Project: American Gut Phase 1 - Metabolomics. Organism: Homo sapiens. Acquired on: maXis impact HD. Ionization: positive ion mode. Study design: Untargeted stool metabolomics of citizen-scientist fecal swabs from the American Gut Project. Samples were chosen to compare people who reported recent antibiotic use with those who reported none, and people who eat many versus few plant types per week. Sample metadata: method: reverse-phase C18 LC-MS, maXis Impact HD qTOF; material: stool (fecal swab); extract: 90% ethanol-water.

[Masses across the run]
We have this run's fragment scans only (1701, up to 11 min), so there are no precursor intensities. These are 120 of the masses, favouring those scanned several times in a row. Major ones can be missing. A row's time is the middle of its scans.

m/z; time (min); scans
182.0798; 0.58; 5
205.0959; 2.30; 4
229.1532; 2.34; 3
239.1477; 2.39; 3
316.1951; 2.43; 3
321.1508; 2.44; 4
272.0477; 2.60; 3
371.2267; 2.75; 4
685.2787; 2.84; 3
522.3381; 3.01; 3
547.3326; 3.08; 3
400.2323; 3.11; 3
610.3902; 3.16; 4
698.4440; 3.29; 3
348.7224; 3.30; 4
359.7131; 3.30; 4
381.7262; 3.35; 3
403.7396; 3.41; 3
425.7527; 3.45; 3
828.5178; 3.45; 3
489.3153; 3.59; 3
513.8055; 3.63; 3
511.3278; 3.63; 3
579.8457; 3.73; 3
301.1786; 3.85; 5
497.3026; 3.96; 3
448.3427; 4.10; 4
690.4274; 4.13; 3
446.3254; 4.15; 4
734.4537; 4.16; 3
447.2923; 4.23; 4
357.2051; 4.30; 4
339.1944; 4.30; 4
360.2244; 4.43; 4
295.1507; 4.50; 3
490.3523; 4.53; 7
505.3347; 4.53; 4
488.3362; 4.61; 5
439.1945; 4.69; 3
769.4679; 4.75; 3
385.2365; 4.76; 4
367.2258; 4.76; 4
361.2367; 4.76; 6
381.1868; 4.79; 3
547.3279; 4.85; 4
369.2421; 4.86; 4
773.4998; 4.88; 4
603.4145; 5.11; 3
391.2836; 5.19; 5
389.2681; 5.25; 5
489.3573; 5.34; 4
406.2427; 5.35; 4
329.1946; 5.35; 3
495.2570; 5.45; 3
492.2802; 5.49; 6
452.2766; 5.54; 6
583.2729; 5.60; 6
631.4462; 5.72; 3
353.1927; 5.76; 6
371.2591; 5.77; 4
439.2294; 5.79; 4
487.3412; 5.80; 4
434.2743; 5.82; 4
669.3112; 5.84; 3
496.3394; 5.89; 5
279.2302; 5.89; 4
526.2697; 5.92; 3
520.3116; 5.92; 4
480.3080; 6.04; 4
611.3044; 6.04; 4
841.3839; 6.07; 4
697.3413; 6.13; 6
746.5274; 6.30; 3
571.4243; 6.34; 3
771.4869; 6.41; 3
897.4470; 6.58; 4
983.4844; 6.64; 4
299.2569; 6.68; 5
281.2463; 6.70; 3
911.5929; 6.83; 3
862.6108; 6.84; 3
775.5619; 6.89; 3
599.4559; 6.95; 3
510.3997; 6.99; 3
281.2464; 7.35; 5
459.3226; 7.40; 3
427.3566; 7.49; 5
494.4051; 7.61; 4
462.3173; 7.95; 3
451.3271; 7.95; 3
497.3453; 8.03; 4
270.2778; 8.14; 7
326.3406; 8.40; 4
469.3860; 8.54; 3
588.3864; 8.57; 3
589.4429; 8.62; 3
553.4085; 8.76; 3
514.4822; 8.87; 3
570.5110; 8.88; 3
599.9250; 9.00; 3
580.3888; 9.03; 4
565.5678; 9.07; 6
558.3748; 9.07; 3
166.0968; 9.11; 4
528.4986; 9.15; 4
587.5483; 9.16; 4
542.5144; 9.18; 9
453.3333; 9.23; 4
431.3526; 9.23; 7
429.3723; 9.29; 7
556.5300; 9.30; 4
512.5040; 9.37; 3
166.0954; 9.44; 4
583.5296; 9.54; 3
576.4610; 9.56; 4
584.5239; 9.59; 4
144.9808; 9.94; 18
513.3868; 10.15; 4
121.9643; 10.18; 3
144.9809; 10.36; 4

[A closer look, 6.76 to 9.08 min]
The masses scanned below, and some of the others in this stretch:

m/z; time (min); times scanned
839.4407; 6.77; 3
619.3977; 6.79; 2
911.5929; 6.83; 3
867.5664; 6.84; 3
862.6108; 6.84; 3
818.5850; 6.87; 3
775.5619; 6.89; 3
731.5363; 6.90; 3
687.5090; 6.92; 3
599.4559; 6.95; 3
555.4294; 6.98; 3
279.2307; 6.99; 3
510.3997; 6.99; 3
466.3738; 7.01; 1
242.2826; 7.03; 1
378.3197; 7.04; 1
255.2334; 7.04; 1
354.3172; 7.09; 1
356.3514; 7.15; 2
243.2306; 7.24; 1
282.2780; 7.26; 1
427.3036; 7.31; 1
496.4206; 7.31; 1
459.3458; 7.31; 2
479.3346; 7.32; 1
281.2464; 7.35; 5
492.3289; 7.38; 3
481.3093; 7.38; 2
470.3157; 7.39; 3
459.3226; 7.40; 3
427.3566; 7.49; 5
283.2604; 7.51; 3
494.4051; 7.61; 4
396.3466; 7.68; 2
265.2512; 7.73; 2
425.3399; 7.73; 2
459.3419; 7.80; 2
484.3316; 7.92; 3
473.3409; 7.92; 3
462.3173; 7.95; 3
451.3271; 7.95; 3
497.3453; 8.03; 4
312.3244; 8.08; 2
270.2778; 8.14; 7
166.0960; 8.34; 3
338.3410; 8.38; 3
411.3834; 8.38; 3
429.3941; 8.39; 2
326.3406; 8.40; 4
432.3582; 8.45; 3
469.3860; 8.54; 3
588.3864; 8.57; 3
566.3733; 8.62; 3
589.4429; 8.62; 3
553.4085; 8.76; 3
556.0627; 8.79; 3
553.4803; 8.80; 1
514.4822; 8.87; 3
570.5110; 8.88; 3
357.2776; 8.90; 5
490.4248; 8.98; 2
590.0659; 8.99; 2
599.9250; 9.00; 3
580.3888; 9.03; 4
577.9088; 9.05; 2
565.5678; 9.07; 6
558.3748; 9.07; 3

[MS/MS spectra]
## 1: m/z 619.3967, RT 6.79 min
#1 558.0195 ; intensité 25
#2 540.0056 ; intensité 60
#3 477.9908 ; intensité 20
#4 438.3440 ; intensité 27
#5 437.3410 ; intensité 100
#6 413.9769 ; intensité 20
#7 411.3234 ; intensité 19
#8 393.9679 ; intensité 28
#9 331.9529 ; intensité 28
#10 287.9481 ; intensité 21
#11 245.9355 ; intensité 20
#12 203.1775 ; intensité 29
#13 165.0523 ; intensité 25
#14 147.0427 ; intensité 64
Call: Ion formula probably C39H55O6+. This scan alone may not settle the call. Much of the strong signal is not assigned to this ion.

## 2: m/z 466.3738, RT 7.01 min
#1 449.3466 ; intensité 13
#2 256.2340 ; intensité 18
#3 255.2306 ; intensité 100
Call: Tentatively CCCCCCCCCCCCCC(=O)OCCOCCOCCOCCOCCO or a related isomer (C24H48O7, [M+NH4]+). Likely class: Fatty Acyls.
Fragment ions:
  255.2306 C16H31O2+

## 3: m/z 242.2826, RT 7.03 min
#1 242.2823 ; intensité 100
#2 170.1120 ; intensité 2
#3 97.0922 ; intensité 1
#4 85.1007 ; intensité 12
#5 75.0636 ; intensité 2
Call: The ion is C16H36N+. Likely class: Organonitrogen compounds. This scan alone may not settle the call.
Fragment ions:
  242.2823 precursor
  85.1007 C6H13+

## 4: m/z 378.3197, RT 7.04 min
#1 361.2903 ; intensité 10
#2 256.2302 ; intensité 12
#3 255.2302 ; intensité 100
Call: C20H44NO5+; most likely C20H40O5 as [M+NH4]+. No structure assigned. Much of the strong signal is not assigned to this ion.

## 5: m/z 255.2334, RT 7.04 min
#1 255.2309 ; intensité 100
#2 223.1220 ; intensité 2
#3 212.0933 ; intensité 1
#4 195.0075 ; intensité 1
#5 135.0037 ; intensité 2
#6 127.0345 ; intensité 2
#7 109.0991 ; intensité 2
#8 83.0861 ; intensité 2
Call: Ion formula probably C16H31O2+. This scan alone may not settle the call.

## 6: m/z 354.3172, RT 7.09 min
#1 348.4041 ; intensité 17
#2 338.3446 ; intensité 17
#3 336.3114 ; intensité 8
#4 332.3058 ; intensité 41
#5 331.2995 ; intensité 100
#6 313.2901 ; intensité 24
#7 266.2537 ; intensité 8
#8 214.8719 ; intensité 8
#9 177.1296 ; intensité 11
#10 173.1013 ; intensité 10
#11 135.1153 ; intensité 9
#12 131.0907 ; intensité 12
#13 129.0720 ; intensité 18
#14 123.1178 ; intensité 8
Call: By mass alone: 135.1153 C10H15+.

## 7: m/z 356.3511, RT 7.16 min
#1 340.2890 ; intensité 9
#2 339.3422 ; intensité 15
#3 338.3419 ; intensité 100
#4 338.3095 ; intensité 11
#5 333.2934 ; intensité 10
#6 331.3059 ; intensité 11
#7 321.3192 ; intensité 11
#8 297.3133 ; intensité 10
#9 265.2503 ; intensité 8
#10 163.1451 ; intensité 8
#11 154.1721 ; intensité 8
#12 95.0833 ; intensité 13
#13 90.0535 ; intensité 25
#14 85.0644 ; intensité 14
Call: Ion formula probably C22H46NO2+.

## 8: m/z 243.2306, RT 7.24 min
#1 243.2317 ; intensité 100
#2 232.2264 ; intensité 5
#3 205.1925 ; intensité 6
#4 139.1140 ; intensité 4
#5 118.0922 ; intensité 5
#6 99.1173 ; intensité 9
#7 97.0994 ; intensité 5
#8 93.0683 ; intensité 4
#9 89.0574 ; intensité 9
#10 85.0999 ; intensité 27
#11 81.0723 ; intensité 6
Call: Tentatively the lipid FA 15:0 (C15H30O2, [M+H]+).

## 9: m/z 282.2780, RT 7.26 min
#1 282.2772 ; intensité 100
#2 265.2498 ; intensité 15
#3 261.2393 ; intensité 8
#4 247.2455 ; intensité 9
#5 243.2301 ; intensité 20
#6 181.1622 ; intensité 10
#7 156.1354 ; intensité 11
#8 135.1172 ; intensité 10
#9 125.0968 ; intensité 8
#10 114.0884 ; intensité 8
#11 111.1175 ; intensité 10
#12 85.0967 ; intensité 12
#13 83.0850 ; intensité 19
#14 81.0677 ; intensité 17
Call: The ion is C18H36NO+.

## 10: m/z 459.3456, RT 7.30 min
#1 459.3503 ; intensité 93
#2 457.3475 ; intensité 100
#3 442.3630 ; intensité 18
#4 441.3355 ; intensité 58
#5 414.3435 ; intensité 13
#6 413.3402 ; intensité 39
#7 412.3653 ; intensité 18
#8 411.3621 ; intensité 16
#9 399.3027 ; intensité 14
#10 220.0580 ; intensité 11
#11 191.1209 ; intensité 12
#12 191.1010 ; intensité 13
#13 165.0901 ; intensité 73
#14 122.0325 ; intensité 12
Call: Unknown.

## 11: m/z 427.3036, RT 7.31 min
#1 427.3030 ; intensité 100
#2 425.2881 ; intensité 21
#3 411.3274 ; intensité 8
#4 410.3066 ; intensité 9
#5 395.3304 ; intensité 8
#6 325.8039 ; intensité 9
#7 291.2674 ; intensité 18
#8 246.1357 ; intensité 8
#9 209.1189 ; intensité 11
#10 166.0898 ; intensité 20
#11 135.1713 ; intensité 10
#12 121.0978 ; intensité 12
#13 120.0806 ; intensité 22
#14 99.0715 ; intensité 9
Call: By mass alone: 120.0806 C8H10N+. Often a marker: 120.0806 (phenylalanine immonium); isomers are possible.

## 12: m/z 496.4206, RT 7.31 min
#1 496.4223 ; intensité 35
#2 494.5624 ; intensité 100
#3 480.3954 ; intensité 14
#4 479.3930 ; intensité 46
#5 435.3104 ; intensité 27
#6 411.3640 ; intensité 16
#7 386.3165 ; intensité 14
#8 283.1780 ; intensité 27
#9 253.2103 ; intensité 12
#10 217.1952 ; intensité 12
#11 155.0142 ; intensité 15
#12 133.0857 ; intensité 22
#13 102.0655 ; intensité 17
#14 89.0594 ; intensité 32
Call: Ion formula probably C26H58NO7+. This scan alone may not settle the call.

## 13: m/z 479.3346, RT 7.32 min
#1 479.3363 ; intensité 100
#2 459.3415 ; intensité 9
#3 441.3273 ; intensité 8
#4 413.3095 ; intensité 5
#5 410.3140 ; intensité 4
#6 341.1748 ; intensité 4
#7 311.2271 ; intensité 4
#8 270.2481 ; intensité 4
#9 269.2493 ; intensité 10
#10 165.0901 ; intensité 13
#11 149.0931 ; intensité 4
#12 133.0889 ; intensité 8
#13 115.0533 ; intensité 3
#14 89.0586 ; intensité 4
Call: By mass alone: 115.0533 C9H7+, 89.0586 C4H9O2+. Often a marker: 89.0586 (polyethylene glycol unit); isomers are possible.

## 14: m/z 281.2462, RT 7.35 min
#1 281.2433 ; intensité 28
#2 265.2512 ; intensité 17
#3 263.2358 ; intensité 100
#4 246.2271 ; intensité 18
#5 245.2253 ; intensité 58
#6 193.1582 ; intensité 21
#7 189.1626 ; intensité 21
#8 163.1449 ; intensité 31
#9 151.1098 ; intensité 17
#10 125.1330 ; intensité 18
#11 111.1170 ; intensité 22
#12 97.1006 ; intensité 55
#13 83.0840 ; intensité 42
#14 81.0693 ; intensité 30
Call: C18H33O2+; most likely C18H32O2 as [M+H]+. No structure assigned. Likely class: Fatty Acyls.
Fragment ions:
  281.2433 precursor
  263.2358 C18H31O+
  245.2253 C18H29+
  193.1582 C13H21O+
  151.1098 C10H15O+
  97.1006 C7H13+
  83.0840 C6H11+
  81.0693 C6H9+

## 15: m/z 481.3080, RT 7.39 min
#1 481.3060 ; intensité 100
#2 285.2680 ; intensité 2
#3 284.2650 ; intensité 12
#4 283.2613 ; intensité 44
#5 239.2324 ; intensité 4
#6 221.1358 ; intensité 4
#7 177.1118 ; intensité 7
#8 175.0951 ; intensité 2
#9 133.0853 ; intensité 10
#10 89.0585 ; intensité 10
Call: Ion formula probably C29H46KO3+. This ion alone may not settle the call.
Fragment ions:
  481.3060 precursor
  283.2613 C18H35O2+

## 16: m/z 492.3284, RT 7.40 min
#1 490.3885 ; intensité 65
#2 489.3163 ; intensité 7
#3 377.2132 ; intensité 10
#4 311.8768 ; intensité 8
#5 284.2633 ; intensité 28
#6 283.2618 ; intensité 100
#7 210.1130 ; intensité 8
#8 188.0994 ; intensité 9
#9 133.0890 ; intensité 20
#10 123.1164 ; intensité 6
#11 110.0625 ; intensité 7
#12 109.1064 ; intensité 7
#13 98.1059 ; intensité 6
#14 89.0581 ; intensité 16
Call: Ion formula probably C28H46NO6+. This scan alone may not settle the call.
Fragment ions:
  283.2618 C18H35O2+
  123.1164 C9H15+

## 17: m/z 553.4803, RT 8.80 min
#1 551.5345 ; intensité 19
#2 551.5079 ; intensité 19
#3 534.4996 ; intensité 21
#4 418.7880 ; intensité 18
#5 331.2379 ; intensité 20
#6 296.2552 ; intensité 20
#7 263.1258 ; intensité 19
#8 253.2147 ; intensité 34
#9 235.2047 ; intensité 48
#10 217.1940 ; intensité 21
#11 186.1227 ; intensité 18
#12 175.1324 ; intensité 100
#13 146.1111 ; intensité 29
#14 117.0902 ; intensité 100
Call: By mass alone: 117.0902 C6H13O2+.

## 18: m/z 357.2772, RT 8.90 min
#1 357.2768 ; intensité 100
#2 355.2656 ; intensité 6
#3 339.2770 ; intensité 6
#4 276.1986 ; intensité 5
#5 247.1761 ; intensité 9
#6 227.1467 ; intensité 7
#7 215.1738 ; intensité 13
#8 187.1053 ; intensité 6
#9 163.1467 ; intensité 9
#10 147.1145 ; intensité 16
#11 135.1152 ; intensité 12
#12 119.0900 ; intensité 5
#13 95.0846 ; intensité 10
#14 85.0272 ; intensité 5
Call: The ion is C24H37O2+. This scan alone may not settle the call.

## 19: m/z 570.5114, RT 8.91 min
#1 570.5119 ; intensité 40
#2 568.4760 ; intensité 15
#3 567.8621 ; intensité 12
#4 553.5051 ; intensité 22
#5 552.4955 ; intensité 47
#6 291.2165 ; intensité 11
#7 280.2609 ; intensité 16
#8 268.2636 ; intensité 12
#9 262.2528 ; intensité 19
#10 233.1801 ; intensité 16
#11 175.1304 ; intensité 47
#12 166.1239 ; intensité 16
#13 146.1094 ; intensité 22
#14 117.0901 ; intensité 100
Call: The ion is C34H68NO5+. This scan alone may not settle the call.
Fragment ions:
  552.4955 C34H66NO4+
  291.2165 C18H29NO2+•
  280.2609 C18H34NO+
  175.1304 C9H19O3+
  117.0901 C6H13O2+

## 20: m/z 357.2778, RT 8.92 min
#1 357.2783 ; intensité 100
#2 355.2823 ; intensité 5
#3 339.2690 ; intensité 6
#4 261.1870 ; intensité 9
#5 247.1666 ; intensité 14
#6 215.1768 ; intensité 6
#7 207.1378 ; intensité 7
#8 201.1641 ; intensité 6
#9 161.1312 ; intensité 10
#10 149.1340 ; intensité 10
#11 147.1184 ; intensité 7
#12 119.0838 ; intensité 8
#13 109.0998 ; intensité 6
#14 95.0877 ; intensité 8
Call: By mass alone: 161.1312 C12H17+, 119.0838 C9H11+, 109.0998 C8H13+.

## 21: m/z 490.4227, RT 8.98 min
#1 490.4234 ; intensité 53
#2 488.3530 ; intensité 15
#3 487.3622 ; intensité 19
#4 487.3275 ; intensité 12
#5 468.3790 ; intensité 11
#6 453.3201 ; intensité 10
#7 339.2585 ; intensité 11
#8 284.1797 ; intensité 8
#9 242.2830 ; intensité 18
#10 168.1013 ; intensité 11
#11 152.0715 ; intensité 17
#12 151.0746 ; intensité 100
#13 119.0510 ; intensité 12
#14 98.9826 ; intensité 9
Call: C31H56NO3+; most likely C31H55NO3 as [M+H]+. No structure assigned. This scan alone may not settle the call.
Fragment ions:
  490.4234 precursor
  242.2830 C16H36N+
  168.1013 C9H14NO2+
  151.0746 C9H11O2+

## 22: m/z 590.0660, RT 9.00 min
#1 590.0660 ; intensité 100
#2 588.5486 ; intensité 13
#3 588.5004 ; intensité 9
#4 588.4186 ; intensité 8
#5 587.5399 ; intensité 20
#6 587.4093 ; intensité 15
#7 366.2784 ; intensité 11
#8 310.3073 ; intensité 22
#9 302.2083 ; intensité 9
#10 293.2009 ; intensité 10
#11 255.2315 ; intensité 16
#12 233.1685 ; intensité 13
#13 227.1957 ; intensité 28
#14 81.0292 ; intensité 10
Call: Reads as inorganic or metal-containing ion. This scan alone may not settle the call.

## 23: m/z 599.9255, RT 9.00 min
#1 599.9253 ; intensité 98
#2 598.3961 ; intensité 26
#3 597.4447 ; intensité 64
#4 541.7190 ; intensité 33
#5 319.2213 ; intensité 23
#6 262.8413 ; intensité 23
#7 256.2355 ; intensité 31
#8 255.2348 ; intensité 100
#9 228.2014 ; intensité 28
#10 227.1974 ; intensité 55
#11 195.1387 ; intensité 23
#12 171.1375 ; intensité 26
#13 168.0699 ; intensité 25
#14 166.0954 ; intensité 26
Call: By mass alone: 171.1375 C10H19O2+, 166.0954 C8H12N3O+.

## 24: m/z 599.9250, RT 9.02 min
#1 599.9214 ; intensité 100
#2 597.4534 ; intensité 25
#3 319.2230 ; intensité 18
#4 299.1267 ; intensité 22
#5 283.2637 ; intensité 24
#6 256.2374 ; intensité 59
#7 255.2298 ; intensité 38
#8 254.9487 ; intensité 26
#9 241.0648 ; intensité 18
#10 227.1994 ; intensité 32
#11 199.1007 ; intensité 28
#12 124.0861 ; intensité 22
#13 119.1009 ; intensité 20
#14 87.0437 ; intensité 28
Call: By mass alone: 87.0437 C4H7O2+.

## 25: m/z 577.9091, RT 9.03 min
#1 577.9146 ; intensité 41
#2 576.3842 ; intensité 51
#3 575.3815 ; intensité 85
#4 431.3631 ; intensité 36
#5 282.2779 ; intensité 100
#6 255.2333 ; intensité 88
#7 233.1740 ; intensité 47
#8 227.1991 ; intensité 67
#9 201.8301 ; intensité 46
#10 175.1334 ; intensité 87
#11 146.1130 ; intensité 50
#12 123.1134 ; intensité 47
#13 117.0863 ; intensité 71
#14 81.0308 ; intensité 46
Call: No annotation.

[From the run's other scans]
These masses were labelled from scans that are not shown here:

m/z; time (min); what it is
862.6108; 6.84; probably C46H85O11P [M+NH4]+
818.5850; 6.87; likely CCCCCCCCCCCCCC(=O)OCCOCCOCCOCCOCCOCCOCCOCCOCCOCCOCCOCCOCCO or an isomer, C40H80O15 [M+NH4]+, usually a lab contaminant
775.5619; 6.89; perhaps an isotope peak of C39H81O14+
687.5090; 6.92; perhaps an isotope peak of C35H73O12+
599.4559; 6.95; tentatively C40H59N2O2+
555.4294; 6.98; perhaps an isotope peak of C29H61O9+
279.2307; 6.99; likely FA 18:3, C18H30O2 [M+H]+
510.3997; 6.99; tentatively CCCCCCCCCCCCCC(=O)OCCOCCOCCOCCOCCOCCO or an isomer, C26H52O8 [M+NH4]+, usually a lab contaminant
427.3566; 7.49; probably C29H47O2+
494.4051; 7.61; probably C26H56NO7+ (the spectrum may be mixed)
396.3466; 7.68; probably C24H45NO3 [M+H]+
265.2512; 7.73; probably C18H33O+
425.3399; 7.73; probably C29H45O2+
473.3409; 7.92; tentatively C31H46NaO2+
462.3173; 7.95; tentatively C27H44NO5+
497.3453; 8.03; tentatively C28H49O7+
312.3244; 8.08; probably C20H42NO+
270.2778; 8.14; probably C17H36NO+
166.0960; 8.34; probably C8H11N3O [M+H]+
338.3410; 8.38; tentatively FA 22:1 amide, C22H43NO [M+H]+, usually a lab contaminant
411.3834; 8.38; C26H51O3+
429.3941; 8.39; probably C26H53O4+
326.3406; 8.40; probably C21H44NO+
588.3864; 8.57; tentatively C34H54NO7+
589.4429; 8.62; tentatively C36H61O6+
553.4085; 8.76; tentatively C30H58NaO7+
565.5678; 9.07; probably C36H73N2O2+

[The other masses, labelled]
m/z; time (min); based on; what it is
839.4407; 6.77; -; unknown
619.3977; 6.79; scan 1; tentatively C39H55O6+ (the spectrum may be mixed)
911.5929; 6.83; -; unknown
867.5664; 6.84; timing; probably [M+Na]+ of the molecule that gives 862.6108 (C46H85O11P)
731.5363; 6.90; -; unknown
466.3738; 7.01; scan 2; tentatively CCCCCCCCCCCCCC(=O)OCCOCCOCCOCCOCCO or an isomer, C24H48O7 [M+NH4]+, usually a lab contaminant
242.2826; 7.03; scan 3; probably C16H36N+
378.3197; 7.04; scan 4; probably C20H40O5 [M+NH4]+ (the spectrum may be mixed)
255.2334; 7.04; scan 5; tentatively C16H31O2+
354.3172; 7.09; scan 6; unknown
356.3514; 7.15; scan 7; tentatively C22H46NO2+
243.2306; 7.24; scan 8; tentatively FA 15:0, C15H30O2 [M+H]+
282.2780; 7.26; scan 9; probably C18H36NO+
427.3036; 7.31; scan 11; unknown
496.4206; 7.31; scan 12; tentatively C26H58NO7+
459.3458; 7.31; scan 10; unknown
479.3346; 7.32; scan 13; unknown
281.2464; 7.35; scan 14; probably C18H32O2 [M+H]+
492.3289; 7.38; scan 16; tentatively C28H46NO6+
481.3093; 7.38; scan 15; tentatively C29H46KO3+
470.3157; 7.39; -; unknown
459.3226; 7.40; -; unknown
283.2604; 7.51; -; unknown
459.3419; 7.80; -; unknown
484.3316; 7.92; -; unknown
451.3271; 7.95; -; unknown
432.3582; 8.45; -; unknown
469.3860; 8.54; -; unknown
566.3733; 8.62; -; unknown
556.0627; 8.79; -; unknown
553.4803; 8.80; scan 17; unknown
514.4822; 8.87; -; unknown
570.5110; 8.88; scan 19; probably C34H68NO5+
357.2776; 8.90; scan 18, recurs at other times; probably C24H37O2+ (perhaps background, or a peak's tail)
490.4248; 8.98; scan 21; probably C31H55NO3 [M+H]+
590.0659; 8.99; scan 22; probably an inorganic or metal-containing ion
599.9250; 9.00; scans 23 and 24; unknown
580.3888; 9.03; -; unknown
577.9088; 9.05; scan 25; unknown
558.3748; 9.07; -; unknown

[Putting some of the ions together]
- At 6.84 min, 2 masses probably come from one molecule, C46H85O11P: 862.6108 [M+NH4]+ and 867.5664 [M+Na]+.